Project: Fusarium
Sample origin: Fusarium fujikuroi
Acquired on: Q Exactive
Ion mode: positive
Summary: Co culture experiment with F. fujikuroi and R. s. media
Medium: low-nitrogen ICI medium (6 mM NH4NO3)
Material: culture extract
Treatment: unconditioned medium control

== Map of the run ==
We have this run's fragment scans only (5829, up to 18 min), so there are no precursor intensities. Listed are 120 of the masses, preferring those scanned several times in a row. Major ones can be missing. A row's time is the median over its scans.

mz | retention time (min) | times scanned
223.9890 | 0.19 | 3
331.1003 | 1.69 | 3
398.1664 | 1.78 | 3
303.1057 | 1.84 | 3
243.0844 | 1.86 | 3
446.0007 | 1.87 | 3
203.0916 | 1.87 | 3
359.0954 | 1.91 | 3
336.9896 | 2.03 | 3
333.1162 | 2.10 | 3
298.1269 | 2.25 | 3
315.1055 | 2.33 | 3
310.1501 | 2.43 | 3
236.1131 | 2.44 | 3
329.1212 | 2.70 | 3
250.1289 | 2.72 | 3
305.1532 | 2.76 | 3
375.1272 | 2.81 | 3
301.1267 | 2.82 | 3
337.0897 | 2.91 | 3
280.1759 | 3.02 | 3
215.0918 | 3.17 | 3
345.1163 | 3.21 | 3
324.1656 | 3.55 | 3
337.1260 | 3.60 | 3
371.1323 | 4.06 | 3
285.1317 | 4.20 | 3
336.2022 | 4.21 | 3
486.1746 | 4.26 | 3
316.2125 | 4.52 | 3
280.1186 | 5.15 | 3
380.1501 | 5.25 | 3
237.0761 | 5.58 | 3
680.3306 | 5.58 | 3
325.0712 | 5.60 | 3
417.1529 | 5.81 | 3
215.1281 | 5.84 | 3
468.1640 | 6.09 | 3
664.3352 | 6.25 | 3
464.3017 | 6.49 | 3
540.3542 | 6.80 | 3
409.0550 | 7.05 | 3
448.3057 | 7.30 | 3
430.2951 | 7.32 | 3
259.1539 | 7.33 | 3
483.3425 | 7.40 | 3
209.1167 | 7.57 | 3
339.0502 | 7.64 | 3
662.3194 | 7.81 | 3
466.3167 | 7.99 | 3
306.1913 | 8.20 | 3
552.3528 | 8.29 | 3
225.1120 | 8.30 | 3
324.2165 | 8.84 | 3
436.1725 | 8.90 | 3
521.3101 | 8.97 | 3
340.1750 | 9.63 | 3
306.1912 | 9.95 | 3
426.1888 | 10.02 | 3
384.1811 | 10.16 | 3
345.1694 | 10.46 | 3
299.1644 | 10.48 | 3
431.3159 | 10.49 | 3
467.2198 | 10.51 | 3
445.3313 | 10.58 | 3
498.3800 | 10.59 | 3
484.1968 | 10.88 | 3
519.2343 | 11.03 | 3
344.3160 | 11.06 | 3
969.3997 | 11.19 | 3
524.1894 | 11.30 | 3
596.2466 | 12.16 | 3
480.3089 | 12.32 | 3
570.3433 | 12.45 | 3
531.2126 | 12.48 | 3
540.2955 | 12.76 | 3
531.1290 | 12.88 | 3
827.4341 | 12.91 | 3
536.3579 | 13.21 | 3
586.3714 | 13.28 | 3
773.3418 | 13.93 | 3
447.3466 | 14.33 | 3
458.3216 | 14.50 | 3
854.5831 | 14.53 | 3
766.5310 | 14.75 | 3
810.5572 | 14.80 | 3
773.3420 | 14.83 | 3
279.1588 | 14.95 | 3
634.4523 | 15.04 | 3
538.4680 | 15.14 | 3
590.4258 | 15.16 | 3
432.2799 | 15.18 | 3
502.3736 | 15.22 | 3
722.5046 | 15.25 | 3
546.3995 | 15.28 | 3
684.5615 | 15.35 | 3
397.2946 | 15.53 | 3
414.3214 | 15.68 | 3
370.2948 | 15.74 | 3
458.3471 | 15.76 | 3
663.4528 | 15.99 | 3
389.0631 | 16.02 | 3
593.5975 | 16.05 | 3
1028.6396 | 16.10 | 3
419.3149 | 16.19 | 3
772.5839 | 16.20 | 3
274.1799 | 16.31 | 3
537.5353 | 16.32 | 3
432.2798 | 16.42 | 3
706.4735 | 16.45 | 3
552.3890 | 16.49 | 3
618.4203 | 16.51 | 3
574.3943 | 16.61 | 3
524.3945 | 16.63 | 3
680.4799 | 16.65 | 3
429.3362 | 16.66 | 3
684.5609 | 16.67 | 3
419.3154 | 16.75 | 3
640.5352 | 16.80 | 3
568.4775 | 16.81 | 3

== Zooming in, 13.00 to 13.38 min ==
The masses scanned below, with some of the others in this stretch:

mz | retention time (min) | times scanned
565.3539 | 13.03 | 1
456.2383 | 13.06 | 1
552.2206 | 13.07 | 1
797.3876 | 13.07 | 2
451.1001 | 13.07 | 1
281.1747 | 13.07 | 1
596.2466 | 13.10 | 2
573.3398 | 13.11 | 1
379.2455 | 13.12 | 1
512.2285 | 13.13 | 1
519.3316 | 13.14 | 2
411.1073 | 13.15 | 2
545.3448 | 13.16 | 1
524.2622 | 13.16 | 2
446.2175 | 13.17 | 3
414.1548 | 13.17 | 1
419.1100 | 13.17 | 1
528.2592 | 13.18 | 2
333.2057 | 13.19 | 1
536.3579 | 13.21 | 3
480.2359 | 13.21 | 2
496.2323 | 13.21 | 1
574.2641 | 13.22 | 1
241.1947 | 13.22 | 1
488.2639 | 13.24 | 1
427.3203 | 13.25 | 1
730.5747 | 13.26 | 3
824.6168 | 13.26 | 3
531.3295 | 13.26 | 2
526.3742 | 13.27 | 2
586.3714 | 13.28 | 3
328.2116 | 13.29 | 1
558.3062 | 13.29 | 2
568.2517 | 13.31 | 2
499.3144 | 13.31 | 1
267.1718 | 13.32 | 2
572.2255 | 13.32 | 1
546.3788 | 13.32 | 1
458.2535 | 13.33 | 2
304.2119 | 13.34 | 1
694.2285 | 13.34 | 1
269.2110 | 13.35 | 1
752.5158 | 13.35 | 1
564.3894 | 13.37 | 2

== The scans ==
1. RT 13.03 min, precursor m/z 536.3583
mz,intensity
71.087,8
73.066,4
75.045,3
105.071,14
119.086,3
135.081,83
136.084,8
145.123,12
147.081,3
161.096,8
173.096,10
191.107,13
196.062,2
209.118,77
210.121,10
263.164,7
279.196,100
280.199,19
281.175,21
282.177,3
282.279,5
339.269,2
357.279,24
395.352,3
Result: Ion C30H50NO7+, likely [M+NH4]+ of C30H46O7; structure open. Likely class: Benzene and substituted derivatives.
Peak assignments:
  71.087 C5H11+
  73.066 C4H9O+
  105.071 C8H9+
  135.081 C9H11O+
  145.123 C8H17O2+
  161.096 C11H13O+
  173.096 C12H13O+
  191.107 C12H15O2+
  209.118 C12H17O3+
  263.164 C16H23O3+
  279.196 C17H27O3+
  281.175 C16H25O4+
  282.279 C18H36NO+
  357.279 C24H37O2+

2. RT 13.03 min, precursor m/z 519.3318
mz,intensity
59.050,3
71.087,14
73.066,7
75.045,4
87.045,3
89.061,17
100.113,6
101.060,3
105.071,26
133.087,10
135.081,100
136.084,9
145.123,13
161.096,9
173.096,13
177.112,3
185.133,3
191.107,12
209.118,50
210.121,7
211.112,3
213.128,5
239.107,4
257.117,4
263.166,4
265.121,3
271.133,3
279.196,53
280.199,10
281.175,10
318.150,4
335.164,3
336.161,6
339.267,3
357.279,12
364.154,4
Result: Comes out with scan 1, and together they fit one molecule, C30H46O7, as [M+NH4]+ there and [M+H]+ here. So this ion is probably C30H47O7+.
Peak assignments:
  71.087 C5H11+
  73.066 C4H9O+
  75.045 C3H7O2+
  105.071 C8H9+
  135.081 C9H11O+
  145.123 C8H17O2+
  161.096 C11H13O+
  173.096 C12H13O+
  191.107 C12H15O2+
  209.118 C12H17O3+
  213.128 C15H17O+
  257.117 C16H17O3+
  279.196 C17H27O3+
  281.175 C16H25O4+
  357.279 C24H37O2+

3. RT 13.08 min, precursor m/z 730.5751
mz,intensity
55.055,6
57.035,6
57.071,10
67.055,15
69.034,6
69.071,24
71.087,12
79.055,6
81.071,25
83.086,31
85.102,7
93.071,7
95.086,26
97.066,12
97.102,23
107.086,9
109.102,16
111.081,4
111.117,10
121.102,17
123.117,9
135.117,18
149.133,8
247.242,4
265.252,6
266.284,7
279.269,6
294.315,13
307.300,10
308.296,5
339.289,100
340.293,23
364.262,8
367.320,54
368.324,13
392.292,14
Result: The ion is C41H81NO7P+.
Peak assignments:
  55.055 C4H7+
  57.035 C3H5O+
  57.071 C4H9+
  67.055 C5H7+
  69.034 C4H5O+
  69.071 C5H9+
  71.087 C5H11+
  79.055 C6H7+
  81.071 C6H9+
  83.086 C6H11+
  85.102 C6H13+
  93.071 C7H9+
  95.086 C7H11+
  97.066 C6H9O+
  97.102 C7H13+
  107.086 C8H11+
  109.102 C8H13+
  111.117 C8H15+
  121.102 C9H13+
  123.117 C9H15+
  135.117 C10H15+
  149.133 C11H17+
  247.242 C18H31+
  266.284 C18H36N+
  279.269 C19H35O+
  294.315 C20H40N+
  307.300 C21H39O+
  308.296 C20H38NO+
  339.289 C21H39O3+
  364.262 C18H39NO4P+
  367.320 C23H43O3+
  392.292 C20H43NO4P+

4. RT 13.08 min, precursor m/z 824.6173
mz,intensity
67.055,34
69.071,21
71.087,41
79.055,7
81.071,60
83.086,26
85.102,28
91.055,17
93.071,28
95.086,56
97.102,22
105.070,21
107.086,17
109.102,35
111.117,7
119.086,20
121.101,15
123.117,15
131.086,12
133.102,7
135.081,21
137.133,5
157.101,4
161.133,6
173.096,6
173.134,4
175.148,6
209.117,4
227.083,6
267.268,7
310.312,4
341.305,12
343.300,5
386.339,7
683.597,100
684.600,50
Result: phosphatidylethanolamine; PE 42:4; C47H86NO8P; [M+H]+.
Peak assignments:
  67.055 C5H7+
  69.071 C5H9+
  71.087 C5H11+
  79.055 C6H7+
  81.071 C6H9+
  83.086 C6H11+
  85.102 C6H13+
  91.055 C7H7+
  93.071 C7H9+
  95.086 C7H11+
  97.102 C7H13+
  105.070 C8H9+
  107.086 C8H11+
  109.102 C8H13+
  111.117 C8H15+
  119.086 C9H11+
  121.101 C9H13+
  123.117 C9H15+
  131.086 C10H11+
  133.102 C10H13+
  135.081 C9H11O+
  137.133 C10H17+
  157.101 C12H13+
  161.133 C12H17+
  173.096 C12H13O+
  173.134 C13H17+
  175.148 C13H19+
  227.083 C11H16O3P+
  267.268 C18H35O+
  310.312 C20H40NO+
  341.305 C21H41O3+
  343.300 C24H39O+
  683.597 C45H79O4+

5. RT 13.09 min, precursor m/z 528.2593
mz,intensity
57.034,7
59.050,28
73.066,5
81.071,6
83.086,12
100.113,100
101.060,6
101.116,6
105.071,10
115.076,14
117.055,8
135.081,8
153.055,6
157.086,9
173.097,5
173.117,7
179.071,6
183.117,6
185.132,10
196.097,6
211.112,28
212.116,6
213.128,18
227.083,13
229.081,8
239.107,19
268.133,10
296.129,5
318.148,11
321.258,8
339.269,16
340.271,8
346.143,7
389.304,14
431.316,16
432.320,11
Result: The ion is C29H38NO8+. Another ion of the same compound would help confirm this.
Peak assignments:
  57.034 C3H5O+
  59.050 C3H7O+
  73.066 C4H9O+
  81.071 C6H9+
  83.086 C6H11+
  100.113 C6H14N+
  101.060 C5H9O2+
  105.071 C8H9+
  115.076 C6H11O2+
  117.055 C5H9O3+
  135.081 C9H11O+
  153.055 C8H9O3+
  157.086 C8H13O3+
  173.097 C12H13O+
  173.117 C9H17O3+
  179.071 C10H11O3+
  183.117 C14H15+
  185.132 C14H17+
  196.097 C10H14NO3+
  211.112 C15H15O+
  213.128 C15H17O+
  239.107 C16H15O2+
  268.133 C17H18NO2+
  296.129 C18H18NO3+
  318.148 C21H20NO2+
  321.258 C24H33+
  339.269 C24H35O+

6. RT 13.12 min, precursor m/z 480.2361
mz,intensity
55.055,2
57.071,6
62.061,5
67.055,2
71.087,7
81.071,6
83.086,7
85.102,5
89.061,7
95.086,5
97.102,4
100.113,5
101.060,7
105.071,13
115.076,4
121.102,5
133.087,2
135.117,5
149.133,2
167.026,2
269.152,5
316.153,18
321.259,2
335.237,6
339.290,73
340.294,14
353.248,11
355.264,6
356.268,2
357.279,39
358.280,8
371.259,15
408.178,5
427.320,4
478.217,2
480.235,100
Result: Small ions: 135.117 C10H15+, 121.102 C9H13+, 115.076 C6H11O2+, 105.071 C8H9+, 101.060 C5H9O2+, 100.113 C6H14N+, 97.102 C7H13+, 95.086 C7H11+, 89.061 C4H9O2+, 85.102 C6H13+, 83.086 C6H11+, 81.071 C6H9+, 71.087 C5H11+. No confident formula. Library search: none.

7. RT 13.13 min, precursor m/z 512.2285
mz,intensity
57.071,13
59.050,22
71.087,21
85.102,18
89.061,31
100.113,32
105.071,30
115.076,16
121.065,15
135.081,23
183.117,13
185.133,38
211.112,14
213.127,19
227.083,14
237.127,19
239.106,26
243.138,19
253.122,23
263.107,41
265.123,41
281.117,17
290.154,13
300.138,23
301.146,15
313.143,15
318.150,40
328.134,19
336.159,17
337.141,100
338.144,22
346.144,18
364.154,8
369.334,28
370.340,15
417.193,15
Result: Small ions: 121.065 C8H9O+, 115.076 C6H11O2+, 105.071 C8H9+, 100.113 C6H14N+, 89.061 C4H9O2+, 85.102 C6H13+, 71.087 C5H11+. Often a marker: 89.061 (polyethylene glycol unit); isomers are possible. No confident formula. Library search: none.

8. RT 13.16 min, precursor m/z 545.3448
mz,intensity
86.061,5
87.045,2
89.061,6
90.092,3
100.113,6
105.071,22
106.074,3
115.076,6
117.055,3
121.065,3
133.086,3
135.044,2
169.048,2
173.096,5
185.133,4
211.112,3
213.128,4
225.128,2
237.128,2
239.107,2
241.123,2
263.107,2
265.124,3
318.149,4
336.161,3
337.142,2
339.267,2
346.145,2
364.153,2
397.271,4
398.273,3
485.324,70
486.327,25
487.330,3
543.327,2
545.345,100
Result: Ion C30H50NaO7+, likely [M+Na]+ of C30H50O7; structure open.
Peak assignments:
  105.071 C8H9+
  115.076 C6H11O2+
  117.055 C5H9O3+
  173.096 C12H13O+
  185.133 C14H17+
  211.112 C15H15O+
  213.128 C15H17O+
  265.124 C18H17O2+
  397.271 C24H38NaO3+
  485.324 C28H46NaO5+ (C2H4O2 lost)
  545.345 C30H50NaO7+ precursor

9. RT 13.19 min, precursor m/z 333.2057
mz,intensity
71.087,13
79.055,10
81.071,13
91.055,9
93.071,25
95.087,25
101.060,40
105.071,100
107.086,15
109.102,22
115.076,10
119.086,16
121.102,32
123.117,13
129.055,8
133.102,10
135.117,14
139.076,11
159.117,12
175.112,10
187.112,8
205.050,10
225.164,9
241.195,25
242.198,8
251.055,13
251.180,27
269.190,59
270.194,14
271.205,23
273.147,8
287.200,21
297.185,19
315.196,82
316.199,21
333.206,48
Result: The ion is C20H29O4+.
Peak assignments:
  71.087 C5H11+
  79.055 C6H7+
  81.071 C6H9+
  91.055 C7H7+
  93.071 C7H9+
  95.087 C7H11+
  101.060 C5H9O2+
  105.071 C8H9+
  107.086 C8H11+
  109.102 C8H13+
  115.076 C6H11O2+
  119.086 C9H11+
  121.102 C9H13+
  123.117 C9H15+
  129.055 C6H9O3+
  133.102 C10H13+
  135.117 C10H15+
  139.076 C8H11O2+
  159.117 C12H15+
  175.112 C12H15O+
  187.112 C13H15O+
  205.050 C11H9O4+
  225.164 C17H21+
  241.195 C18H25+ (C2H4O4 lost)
  251.180 C19H23+
  269.190 C19H25O+ (CH2O2 + H2O lost)
  287.200 C19H27O2+ (CH2O2 lost)
  297.185 C20H25O2+ (2 H2O lost)
  315.196 C20H27O3+ (H2O lost)
  333.206 C20H29O4+ precursor

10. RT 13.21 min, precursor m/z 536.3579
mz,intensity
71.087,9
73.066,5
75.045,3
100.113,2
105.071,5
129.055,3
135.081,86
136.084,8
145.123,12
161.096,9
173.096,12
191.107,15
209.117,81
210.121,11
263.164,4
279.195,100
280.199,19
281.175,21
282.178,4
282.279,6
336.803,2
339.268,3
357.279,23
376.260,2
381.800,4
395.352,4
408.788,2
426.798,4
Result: Ion C30H50NO7+, likely [M+NH4]+ of C30H46O7; structure open.
Peak assignments:
  71.087 C5H11+
  73.066 C4H9O+
  105.071 C8H9+
  135.081 C9H11O+
  145.123 C8H17O2+
  161.096 C11H13O+
  173.096 C12H13O+
  191.107 C12H15O2+
  209.117 C12H17O3+
  279.195 C17H27O3+
  281.175 C16H25O4+
  282.279 C18H36NO+
  357.279 C24H37O2+

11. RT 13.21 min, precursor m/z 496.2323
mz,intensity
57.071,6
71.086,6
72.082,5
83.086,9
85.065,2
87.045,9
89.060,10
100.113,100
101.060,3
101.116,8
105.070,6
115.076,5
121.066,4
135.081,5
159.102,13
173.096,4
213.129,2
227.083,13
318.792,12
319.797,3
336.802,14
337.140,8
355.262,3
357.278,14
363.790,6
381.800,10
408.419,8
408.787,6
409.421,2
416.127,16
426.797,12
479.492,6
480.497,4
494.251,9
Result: Small ions: 105.070 C8H9+, 100.113 C6H14N+, 89.060 C4H9O2+, 87.045 C4H7O2+, 83.086 C6H11+, 71.086 C5H11+. No confident formula. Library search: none.

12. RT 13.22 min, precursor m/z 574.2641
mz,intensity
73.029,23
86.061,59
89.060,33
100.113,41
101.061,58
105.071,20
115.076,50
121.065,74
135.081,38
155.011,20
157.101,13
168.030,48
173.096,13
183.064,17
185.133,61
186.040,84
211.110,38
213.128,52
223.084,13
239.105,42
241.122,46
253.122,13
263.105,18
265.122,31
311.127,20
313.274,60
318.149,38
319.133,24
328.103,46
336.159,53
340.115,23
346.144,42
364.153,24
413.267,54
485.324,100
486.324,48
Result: Ion C30H40NO10+, likely [M+H]+ of C30H39NO10; structure open. A better scan would help confirm this.
Peak assignments:
  73.029 C3H5O2+
  86.061 C4H8NO+
  89.060 C4H9O2+
  100.113 C6H14N+
  101.061 C5H9O2+
  105.071 C8H9+
  115.076 C6H11O2+
  121.065 C8H9O+
  135.081 C9H11O+
  157.101 C12H13+
  168.030 C7H6NO4+
  173.096 C12H13O+
  185.133 C14H17+
  186.040 C7H8NO5+
  213.128 C15H17O+
  223.084 C11H13NO4+•
  253.122 C17H17O2+
  265.122 C18H17O2+
  311.127 C19H19O4+
  318.149 C21H20NO2+
  319.133 C21H19O3+
  328.103 C14H18NO8+
  336.159 C21H22NO3+
  340.115 C16H20O8+•
  364.153 C19H24O7+•

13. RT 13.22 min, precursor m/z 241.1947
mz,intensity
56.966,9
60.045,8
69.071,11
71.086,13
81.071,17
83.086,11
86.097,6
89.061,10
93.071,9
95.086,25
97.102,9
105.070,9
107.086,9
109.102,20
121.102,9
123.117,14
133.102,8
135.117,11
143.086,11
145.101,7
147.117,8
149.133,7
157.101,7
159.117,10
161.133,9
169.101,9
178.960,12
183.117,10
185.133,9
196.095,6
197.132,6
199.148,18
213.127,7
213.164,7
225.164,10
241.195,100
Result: Losses from the precursor: C2H4 to 213.164, C3H6 to 199.148, C4H8 to 185.133. Small ions: 169.101 C13H13+, 161.133 C12H17+, 159.117 C12H15+, 157.101 C12H13+, 149.133 C11H17+, 147.117 C11H15+, 145.101 C11H13+, 143.086 C11H11+, 135.117 C10H15+, 133.102 C10H13+, 123.117 C9H15+, 121.102 C9H13+, 109.102 C8H13+, 107.086 C8H11+, 105.070 C8H9+, 97.102 C7H13+, 95.086 C7H11+, 93.071 C7H9+, 83.086 C6H11+, 81.071 C6H9+, 71.086 C5H11+. No confident formula. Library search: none.

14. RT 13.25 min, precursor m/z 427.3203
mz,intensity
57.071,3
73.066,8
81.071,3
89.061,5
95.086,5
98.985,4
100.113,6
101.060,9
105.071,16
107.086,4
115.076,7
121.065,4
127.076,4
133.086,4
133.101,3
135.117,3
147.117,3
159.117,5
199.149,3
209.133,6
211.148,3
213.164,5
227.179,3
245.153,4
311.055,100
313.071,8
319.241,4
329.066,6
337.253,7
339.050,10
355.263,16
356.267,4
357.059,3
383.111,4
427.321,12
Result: Tentative composition C28H43O3+. A better scan would help confirm this. Some main peaks are unassigned, so the spectrum may be mixed.

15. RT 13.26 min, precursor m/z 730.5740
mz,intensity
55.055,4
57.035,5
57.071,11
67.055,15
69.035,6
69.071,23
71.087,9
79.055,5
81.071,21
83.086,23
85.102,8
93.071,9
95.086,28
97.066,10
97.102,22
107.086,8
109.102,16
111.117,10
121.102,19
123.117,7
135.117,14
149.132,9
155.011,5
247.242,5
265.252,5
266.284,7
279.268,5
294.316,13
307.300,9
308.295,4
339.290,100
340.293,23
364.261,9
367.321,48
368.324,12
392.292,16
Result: The ion is C41H81NO7P+. Likely class: Glycerophospholipids.
Peak assignments:
  57.035 C3H5O+
  67.055 C5H7+
  69.035 C4H5O+
  69.071 C5H9+
  71.087 C5H11+
  79.055 C6H7+
  81.071 C6H9+
  83.086 C6H11+
  85.102 C6H13+
  93.071 C7H9+
  95.086 C7H11+
  97.066 C6H9O+
  97.102 C7H13+
  107.086 C8H11+
  109.102 C8H13+
  111.117 C8H15+
  121.102 C9H13+
  123.117 C9H15+
  135.117 C10H15+
  149.132 C11H17+
  155.011 C3H8O5P+
  247.242 C18H31+
  265.252 C18H33O+
  266.284 C18H36N+
  279.268 C19H35O+
  294.316 C20H40N+
  307.300 C21H39O+
  308.295 C20H38NO+
  339.290 C21H39O3+
  364.261 C18H39NO4P+
  367.321 C23H43O3+
  392.292 C20H43NO4P+

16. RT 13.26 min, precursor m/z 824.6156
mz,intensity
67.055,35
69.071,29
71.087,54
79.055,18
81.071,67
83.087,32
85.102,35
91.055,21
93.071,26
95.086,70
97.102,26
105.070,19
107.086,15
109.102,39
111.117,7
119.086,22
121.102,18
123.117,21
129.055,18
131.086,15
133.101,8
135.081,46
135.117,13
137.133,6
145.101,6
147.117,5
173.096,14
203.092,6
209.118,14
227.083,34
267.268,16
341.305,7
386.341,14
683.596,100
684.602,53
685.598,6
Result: Fragments are those of a phosphatidylethanolamine. Mass fits PE 42:4, C47H86NO8P, as [M+H]+.
Peak assignments:
  67.055 C5H7+
  69.071 C5H9+
  71.087 C5H11+
  79.055 C6H7+
  81.071 C6H9+
  83.087 C6H11+
  85.102 C6H13+
  91.055 C7H7+
  93.071 C7H9+
  95.086 C7H11+
  97.102 C7H13+
  105.070 C8H9+
  107.086 C8H11+
  109.102 C8H13+
  111.117 C8H15+
  119.086 C9H11+
  121.102 C9H13+
  123.117 C9H15+
  129.055 C6H9O3+
  131.086 C10H11+
  133.101 C10H13+
  135.081 C9H11O+
  135.117 C10H15+
  137.133 C10H17+
  145.101 C11H13+
  147.117 C11H15+
  173.096 C12H13O+
  203.092 C9H15O5+
  209.118 C12H17O3+
  227.083 C11H16O3P+
  267.268 C18H35O+
  341.305 C21H41O3+
  386.341 C26H44NO+
  683.596 C45H79O4+

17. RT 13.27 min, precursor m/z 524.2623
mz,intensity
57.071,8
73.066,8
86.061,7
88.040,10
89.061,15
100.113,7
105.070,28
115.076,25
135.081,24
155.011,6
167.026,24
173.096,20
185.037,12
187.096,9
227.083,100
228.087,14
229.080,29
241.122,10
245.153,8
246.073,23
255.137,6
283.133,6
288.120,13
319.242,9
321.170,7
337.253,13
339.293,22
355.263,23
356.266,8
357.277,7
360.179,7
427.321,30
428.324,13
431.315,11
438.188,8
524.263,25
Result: Small ions: 135.081 C9H11O+, 115.076 C6H11O2+, 105.070 C8H9+, 100.113 C6H14N+, 89.061 C4H9O2+, 88.040 C3H6NO2+, 86.061 C4H8NO+. No confident formula. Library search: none.

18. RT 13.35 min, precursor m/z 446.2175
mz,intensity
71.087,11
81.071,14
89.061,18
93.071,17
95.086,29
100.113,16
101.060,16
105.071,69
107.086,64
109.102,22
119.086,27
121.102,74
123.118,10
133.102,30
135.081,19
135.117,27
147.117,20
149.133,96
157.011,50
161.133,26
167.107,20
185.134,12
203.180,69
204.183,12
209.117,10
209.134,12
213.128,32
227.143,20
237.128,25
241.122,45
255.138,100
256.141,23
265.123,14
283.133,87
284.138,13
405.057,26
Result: Tentative composition C24H32NO7+.
Peak assignments:
  71.087 C5H11+
  81.071 C6H9+
  93.071 C7H9+
  95.086 C7H11+
  100.113 C6H14N+
  101.060 C5H9O2+
  105.071 C8H9+
  107.086 C8H11+
  109.102 C8H13+
  119.086 C9H11+
  121.102 C9H13+
  123.118 C9H15+
  133.102 C10H13+
  135.081 C9H11O+
  135.117 C10H15+
  147.117 C11H15+
  149.133 C11H17+
  161.133 C12H17+
  167.107 C10H15O2+
  185.134 C14H17+
  203.180 C15H23+
  209.117 C12H17O3+
  209.134 C16H17+
  213.128 C15H17O+
  227.143 C16H19O+
  237.128 C17H17O+
  241.122 C16H17O2+
  255.138 C17H19O2+
  265.123 C18H17O2+
  283.133 C18H19O3+

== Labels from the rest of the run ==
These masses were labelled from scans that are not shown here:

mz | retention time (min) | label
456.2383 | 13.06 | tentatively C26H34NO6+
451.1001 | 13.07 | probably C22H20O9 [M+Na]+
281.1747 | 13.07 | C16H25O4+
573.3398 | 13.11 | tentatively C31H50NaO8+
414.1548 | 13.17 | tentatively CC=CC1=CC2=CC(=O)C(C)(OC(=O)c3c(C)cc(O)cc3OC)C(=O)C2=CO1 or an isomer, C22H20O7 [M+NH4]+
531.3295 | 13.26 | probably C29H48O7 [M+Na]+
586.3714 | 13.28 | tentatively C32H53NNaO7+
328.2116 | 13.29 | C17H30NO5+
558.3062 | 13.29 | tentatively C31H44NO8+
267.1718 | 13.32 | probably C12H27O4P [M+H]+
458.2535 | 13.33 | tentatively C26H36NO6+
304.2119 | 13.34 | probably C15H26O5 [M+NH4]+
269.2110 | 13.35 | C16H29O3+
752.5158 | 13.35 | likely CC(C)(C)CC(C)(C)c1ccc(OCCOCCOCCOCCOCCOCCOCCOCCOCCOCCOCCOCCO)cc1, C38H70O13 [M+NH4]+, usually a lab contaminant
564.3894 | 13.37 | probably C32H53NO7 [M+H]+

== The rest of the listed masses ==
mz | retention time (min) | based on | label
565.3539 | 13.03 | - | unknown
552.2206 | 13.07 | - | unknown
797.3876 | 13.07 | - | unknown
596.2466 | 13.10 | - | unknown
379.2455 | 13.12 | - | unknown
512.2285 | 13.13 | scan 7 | unknown
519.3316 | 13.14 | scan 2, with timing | probably [M+H]+ of the molecule that gives 536.3579 (C30H46O7)
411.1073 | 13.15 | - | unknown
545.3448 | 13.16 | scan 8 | probably C30H50O7 [M+Na]+
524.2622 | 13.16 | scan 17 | unknown
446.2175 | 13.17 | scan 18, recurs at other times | tentatively C24H32NO7+ (perhaps background, or a peak's tail)
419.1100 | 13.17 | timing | probably [M+Na]+ of the molecule that gives 414.1548 (C22H20O7)
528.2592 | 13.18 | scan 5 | probably C29H38NO8+
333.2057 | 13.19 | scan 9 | C20H29O4+
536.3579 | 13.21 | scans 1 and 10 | probably C30H46O7 [M+NH4]+
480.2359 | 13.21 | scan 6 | unknown
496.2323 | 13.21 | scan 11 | unknown
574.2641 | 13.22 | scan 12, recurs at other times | probably C30H39NO10 [M+H]+ (perhaps background, or a peak's tail)
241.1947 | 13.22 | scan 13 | unknown
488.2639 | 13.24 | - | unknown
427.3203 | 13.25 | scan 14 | tentatively C28H43O3+ (the spectrum may be mixed)
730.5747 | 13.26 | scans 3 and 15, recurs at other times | C41H81NO7P+ (perhaps background, or a peak's tail)
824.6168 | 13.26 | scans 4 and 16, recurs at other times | PE 42:4, C47H86NO8P [M+H]+ (perhaps background, or a peak's tail)
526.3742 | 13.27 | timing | probably [M+NH4]+ of the molecule that gives 531.3295 (C29H48O7)
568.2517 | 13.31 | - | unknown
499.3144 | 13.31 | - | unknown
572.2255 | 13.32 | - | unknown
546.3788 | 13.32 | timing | probably [M+H-H2O]+ of the molecule that gives 564.3894 (C32H53NO7)
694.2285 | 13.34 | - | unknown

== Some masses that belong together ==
- At 13.17 min, 2 masses probably come from one molecule, tentatively CC=CC1=CC2=CC(=O)C(C)(OC(=O)c3c(C)cc(O)cc3OC)C(=O)C2=CO1 or an isomer (C22H20O7): 414.1548 [M+NH4]+ and 419.1100 [M+Na]+.
- At 13.21 min, 2 masses probably come from one molecule, C30H46O7: 536.3579 [M+NH4]+ and 519.3316 [M+H]+.
- At 13.26 min, 2 masses probably come from one molecule, C29H48O7: 531.3295 [M+Na]+ and 526.3742 [M+NH4]+.
- At 13.37 min, 2 masses probably come from one molecule, C32H53NO7: 564.3894 [M+H]+ and 546.3788 [M+H-H2O]+.